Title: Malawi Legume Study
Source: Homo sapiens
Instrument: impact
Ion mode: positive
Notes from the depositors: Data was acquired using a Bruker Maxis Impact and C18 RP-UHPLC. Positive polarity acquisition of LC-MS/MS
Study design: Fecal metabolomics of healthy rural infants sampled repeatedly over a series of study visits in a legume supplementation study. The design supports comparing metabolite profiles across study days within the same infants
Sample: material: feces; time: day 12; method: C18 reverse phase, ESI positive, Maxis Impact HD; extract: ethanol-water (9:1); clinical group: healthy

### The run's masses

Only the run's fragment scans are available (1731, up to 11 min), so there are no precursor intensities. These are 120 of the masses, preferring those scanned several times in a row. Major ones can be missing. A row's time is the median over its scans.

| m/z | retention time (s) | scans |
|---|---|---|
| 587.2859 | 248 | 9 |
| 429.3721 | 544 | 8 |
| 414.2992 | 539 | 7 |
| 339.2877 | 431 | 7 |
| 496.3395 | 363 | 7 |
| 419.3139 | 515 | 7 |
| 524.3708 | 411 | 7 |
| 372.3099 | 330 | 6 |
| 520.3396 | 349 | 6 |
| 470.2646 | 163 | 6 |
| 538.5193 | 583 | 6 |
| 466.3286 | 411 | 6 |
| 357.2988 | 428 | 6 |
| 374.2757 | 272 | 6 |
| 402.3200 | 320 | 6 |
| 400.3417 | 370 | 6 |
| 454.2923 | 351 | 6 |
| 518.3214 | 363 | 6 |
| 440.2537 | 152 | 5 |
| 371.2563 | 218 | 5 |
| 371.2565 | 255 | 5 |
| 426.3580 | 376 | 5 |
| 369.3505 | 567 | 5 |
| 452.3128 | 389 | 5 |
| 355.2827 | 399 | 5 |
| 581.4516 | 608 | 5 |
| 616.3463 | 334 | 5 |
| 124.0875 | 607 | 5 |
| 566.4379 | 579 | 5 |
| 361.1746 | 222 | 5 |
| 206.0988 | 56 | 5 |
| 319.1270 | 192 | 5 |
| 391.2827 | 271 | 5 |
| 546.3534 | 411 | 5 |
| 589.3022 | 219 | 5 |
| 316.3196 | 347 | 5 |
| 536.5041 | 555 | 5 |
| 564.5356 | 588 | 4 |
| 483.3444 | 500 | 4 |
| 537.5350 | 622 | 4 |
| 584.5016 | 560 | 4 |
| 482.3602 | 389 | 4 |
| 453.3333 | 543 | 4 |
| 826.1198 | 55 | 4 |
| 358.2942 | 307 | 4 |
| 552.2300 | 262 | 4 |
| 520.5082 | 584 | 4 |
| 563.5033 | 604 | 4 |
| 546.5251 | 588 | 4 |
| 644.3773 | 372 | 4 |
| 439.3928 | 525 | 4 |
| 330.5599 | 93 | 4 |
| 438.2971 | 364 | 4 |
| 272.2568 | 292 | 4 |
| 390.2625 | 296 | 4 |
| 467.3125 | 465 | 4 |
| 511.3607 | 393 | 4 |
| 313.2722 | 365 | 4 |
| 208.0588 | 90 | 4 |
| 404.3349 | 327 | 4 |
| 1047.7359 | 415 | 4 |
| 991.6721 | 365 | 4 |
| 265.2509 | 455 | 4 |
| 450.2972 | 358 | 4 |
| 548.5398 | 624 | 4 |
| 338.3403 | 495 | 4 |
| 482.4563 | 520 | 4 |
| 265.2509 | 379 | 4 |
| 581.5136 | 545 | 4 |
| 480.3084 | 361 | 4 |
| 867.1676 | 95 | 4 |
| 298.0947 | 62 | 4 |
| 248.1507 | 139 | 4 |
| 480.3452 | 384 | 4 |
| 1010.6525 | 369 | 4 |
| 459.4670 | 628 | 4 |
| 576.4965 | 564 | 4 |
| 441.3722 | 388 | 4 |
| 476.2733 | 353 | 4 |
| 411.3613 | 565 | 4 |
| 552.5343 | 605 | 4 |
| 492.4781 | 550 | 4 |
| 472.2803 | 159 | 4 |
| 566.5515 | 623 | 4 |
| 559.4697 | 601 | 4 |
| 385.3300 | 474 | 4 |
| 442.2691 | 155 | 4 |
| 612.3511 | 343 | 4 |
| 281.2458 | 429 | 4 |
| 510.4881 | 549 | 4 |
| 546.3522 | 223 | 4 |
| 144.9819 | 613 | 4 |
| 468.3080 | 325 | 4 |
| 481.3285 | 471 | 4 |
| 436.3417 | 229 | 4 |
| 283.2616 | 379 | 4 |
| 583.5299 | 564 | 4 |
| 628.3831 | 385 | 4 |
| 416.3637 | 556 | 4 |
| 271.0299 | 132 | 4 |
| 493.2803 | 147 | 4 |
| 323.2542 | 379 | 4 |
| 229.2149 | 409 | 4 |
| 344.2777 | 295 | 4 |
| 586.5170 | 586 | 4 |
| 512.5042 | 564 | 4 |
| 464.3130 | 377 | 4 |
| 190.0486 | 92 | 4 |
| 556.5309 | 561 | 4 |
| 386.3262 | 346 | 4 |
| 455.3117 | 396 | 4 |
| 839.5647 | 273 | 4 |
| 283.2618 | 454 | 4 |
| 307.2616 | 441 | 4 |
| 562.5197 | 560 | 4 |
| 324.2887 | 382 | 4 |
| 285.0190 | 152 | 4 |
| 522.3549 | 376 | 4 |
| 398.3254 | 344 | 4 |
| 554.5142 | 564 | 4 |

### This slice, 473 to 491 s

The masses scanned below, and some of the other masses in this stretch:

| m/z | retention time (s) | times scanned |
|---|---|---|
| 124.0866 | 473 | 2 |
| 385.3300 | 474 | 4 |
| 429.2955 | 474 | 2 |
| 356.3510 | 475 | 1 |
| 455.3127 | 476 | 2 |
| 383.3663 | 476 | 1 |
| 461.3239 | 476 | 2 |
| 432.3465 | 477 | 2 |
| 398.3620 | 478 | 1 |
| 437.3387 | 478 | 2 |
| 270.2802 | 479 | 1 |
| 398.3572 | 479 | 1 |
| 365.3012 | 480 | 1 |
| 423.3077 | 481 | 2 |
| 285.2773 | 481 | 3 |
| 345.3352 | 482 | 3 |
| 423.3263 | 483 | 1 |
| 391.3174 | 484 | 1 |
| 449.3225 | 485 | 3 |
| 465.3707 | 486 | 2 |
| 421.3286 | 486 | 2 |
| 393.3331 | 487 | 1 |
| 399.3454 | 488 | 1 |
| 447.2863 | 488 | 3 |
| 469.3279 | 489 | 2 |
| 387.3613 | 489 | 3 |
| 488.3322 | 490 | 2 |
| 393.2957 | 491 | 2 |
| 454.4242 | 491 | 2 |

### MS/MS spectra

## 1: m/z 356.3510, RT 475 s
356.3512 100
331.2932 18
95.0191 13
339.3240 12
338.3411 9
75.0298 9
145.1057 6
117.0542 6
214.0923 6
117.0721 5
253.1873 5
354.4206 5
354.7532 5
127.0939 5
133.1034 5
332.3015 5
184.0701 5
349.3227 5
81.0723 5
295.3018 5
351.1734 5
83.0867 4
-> Ion formula C22H46NO2+; adduct and structure open.

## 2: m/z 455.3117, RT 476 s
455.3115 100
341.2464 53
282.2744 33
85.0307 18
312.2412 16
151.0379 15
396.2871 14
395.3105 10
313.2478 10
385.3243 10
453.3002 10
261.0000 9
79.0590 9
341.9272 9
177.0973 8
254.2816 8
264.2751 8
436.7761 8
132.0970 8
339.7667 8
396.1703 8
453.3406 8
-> Best ion formula, uncertain: C27H44NaO4+. Another ion of the same compound would help confirm this.

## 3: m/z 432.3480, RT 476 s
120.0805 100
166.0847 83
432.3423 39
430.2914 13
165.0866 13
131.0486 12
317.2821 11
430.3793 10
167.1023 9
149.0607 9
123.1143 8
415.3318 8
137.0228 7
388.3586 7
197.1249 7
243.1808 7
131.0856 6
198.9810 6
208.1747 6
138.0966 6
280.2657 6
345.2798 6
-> Best ion formula, uncertain: C27H46NO3+.
Peak formulas, by exact mass:
  120.0805 C8H10N+
  131.0486 C9H7O+
  131.0856 C10H11+
  137.0228 C7H5O3+
  149.0607 C9H9O2+
  166.0847 C9H12NO2+
  317.2821 C22H37O+ loss of C5H9NO2
  345.2798 C23H37O2+ loss of C4H9NO
  388.3586 C26H46NO+ loss of CO2
  432.3423 C27H46NO3+ precursor

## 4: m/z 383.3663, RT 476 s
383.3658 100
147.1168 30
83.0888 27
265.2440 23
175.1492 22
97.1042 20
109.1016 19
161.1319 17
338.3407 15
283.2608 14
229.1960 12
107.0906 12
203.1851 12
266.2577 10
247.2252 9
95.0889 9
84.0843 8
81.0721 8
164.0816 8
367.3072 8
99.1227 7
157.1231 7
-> Best ion formula, uncertain: C28H47+.

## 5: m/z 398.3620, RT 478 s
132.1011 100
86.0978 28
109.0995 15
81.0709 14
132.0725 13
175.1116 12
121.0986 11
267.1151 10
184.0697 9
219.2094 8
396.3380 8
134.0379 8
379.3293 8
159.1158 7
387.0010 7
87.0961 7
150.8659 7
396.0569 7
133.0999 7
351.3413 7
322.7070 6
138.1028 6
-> Tentatively 4-methyl-2-(octadecanoylamino)pentanoic acid, CCCCCCCCCCCCCCCCCC(=O)NC(CC(C)C)C(=O)O or a related isomer (C24H47NO3, [M+H]+). Class: Carboxylic acids and derivatives.
Peak formulas, by exact mass:
  81.0709 C6H9+
  132.1011 C6H14NO2+
  133.0999 C10H13+
  159.1158 C12H15+
  175.1116 C12H15O+
Candidates for C24H47NO3 [M+H]+, with the chance of each:
  4-methyl-2-(octadecanoylamino)pentanoic acid, CCCCCCCCCCCCCCCCCC(=O)NC(CC(C)C)C(=O)O: 0.23
  2-(octadecanoylamino)hexanoic acid, CCCCCCCCCCCCCCCCCC(=O)NC(CCCC)C(=O)O: 0.06
  not listed: 0.71

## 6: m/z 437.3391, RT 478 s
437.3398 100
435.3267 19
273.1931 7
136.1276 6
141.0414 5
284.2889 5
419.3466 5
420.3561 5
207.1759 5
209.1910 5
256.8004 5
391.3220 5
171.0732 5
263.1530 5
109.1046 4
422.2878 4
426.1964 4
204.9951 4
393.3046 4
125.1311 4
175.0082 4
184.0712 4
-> Best ion formula, uncertain: C30H45O2+.

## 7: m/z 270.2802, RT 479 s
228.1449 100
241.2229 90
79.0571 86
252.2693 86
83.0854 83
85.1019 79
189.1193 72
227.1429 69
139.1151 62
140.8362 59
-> Ion formula C17H36NO+; adduct and structure open. A better scan would help confirm this.

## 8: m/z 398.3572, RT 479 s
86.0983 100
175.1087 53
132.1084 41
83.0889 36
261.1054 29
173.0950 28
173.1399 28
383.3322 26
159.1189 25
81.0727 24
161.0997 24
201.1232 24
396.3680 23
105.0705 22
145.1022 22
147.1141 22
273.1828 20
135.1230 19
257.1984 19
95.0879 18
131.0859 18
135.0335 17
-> Best ion formula, uncertain: C24H48NO3+. A better scan would help confirm this. Some main peaks are unassigned, so the spectrum may be mixed.

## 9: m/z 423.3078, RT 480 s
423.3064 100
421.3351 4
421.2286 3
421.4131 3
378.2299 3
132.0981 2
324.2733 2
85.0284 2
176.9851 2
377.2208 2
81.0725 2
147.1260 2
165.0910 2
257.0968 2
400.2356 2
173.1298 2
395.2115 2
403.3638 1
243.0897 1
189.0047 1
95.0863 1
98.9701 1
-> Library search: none. No confident formula. Low-mass fragments fit 95.0863 C7H11+, 85.0284 C4H5O2+.

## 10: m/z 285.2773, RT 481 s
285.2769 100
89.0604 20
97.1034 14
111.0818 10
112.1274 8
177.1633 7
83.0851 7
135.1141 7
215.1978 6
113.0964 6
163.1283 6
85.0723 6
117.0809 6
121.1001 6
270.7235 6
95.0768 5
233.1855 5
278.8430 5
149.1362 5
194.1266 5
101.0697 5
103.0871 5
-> Ion formula C18H37O2+; adduct and structure open.

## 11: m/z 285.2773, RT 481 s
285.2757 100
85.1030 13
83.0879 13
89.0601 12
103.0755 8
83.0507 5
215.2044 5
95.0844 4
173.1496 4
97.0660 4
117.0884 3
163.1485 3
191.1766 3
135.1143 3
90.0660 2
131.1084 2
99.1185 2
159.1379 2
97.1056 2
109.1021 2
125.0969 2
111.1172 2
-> Ion formula C18H37O2+; adduct and structure open.

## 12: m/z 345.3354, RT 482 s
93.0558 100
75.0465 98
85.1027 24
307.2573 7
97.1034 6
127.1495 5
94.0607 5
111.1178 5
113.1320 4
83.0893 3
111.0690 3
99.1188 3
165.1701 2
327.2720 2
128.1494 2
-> Ion formula C21H45O3+; adduct and structure open. A better scan would help confirm this. Some main peaks are unassigned, so the spectrum may be mixed.

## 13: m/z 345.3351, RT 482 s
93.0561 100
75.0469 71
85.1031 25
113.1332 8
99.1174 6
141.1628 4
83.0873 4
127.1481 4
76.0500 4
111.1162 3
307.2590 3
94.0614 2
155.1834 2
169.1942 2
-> Ion formula C21H45O3+; adduct and structure open. A better scan would help confirm this.

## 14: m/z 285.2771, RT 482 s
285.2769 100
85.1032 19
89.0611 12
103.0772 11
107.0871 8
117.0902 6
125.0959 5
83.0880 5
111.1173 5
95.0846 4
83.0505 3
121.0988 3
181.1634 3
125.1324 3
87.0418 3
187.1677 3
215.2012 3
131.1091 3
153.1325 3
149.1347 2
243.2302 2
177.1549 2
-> Ion formula C18H37O2+; adduct and structure open.

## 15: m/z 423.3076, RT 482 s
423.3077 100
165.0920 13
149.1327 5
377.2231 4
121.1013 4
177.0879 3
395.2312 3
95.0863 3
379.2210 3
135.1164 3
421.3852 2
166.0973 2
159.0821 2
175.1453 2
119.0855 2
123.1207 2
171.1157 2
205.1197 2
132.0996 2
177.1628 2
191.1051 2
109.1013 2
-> Best ion formula, uncertain: C25H43O5+.
Peak formulas, by exact mass:
  95.0863 C7H11+
  109.1013 C8H13+
  119.0855 C9H11+
  121.1013 C9H13+
  135.1164 C10H15+
  149.1327 C11H17+
  165.0920 C10H13O2+
  171.1157 C13H15+
  177.1628 C13H21+
  191.1051 C12H15O2+
  423.3077 C25H43O5+ precursor
Candidates for C25H42O5 [M+H]+, with the chance of each:
  muqubilin B, C=C1CCCC(C)(C)C1(O)CCC(C)=CCCC1(C)CCC(C(C)C(=O)OC)OO1: 0.14
  Tasnemoxide C, C=C(CCCC1(C)CCC(C(C)C(=O)OC)OO1)CCC1(O)C(=C)CCCC1(C)C: 0.08
  not listed: 0.78

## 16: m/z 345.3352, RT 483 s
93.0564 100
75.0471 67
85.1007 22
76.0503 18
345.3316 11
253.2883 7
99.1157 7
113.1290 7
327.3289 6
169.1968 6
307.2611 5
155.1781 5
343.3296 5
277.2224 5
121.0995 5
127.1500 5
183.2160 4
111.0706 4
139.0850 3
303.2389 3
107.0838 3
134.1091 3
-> Ion formula C21H45O3+; adduct and structure open. A better scan would help confirm this. Some main peaks are unassigned, so the spectrum may be mixed.

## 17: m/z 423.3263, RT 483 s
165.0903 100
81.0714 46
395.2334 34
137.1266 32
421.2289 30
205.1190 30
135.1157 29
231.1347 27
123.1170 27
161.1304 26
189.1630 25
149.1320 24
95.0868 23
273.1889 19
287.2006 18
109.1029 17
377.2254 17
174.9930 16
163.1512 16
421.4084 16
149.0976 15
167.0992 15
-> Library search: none. No confident formula. Low-mass fragments fit 149.1320 C11H17+, 123.1170 C9H15+.

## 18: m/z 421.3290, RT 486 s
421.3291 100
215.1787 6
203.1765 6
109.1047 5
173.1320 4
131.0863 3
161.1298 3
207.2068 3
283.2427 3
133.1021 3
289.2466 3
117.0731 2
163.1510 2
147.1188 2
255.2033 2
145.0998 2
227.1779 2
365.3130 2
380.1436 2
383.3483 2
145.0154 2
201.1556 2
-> Best ion formula, uncertain: C26H45O4+.

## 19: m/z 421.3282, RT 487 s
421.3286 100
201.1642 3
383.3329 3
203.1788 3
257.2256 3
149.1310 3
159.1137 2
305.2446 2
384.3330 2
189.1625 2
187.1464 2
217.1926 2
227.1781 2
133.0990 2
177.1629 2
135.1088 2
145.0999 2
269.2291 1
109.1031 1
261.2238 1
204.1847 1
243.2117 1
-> Ion formula C26H45O4+; adduct and structure open.

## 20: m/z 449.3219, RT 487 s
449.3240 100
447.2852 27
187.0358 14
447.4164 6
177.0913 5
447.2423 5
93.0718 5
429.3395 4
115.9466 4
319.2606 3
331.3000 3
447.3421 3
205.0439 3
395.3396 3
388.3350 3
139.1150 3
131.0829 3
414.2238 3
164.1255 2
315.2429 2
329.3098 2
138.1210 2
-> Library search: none. No confident formula.

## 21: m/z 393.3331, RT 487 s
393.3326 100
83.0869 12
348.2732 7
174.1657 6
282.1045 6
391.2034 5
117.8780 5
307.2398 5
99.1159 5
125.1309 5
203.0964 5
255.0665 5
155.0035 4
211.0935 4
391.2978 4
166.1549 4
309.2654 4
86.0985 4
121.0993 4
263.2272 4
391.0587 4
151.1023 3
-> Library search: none. No confident formula. Low-mass fragments fit 125.1309 C9H17+, 99.1159 C7H15+.

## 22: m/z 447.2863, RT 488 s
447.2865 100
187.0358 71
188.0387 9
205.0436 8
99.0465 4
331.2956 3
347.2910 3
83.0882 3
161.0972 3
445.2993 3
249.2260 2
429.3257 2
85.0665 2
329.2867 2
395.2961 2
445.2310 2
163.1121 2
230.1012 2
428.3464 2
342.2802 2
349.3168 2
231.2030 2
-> Best ion formula, uncertain: C28H40NaO3+. Another ion of the same compound would help confirm this.
Peak formulas, by exact mass:
  187.0358 C9H8NaO3+
  447.2865 C28H40NaO3+ precursor

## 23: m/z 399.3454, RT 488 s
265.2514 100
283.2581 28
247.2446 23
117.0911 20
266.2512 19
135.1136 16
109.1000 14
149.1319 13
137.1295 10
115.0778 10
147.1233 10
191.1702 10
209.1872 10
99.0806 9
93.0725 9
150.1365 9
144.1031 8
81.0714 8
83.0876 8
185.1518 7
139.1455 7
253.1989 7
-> C24H47O4+; most likely C24H46O4 as [M+H]+. No structure assigned. Class: Fatty Acyls.
Peak formulas, by exact mass:
  99.0806 C6H11O+
  109.1000 C8H13+
  117.0911 C6H13O2+
  149.1319 C11H17+
  185.1518 C11H21O2+
  265.2514 C18H33O+ loss of C6H14O3

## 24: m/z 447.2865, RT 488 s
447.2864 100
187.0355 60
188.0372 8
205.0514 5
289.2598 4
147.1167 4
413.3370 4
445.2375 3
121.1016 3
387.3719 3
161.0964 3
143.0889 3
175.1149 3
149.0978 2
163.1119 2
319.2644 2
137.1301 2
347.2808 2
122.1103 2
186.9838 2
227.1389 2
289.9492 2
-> C28H40NaO3+; most likely C28H40O3 as [M+Na]+. No structure assigned. A better scan would help confirm this.
Peak formulas, by exact mass:
  121.1016 C9H13+
  147.1167 C11H15+
  161.0964 C11H13O+
  187.0355 C9H8NaO3+
  447.2864 C28H40NaO3+ precursor

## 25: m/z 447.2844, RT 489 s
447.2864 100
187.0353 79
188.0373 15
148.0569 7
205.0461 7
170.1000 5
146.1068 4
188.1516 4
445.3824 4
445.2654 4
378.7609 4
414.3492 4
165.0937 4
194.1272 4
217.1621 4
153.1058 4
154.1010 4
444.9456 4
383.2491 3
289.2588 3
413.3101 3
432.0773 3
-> C28H40NaO3+; most likely C28H40O3 as [M+Na]+. No structure assigned. A better scan would help confirm this.
Peak formulas, by exact mass:
  187.0353 C9H8NaO3+
  447.2864 C28H40NaO3+ precursor

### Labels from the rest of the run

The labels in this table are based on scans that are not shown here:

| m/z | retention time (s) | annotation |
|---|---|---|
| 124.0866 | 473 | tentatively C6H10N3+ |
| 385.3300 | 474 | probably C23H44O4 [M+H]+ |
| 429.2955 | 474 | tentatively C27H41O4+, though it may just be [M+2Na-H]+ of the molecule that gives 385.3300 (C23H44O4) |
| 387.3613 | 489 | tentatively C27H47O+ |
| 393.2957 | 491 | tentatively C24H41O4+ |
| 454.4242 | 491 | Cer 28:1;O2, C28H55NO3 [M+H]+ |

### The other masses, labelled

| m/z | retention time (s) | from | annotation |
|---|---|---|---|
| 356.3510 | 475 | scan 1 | probably C22H46NO2+ |
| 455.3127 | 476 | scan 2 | tentatively C27H44NaO4+ |
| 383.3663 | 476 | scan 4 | tentatively C28H47+ |
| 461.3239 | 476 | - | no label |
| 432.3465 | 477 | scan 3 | tentatively C27H46NO3+ |
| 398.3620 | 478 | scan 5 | tentatively 4-methyl-2-(octadecanoylamino)pentanoic acid or an isomer, C24H47NO3 [M+H]+ |
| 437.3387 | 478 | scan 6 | tentatively C30H45O2+ |
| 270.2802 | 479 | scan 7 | probably C17H36NO+ |
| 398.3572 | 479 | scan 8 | tentatively C24H48NO3+ (the spectrum may be mixed) |
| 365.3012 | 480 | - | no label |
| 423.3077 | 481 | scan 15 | tentatively C25H43O5+ |
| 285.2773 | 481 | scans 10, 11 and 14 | probably C18H37O2+ |
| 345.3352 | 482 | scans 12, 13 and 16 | probably C21H45O3+ (the spectrum may be mixed) |
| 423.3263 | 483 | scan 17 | no label |
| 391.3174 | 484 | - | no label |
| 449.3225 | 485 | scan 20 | no label |
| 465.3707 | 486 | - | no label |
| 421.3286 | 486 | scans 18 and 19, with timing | tentatively C26H45O4+, though it may just be [M+Na]+ of the molecule that gives 399.3454 (C24H46O4) |
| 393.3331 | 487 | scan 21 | no label |
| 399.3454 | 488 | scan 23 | probably C24H46O4 [M+H]+ |
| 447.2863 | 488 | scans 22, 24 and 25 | probably C28H40O3 [M+Na]+ |
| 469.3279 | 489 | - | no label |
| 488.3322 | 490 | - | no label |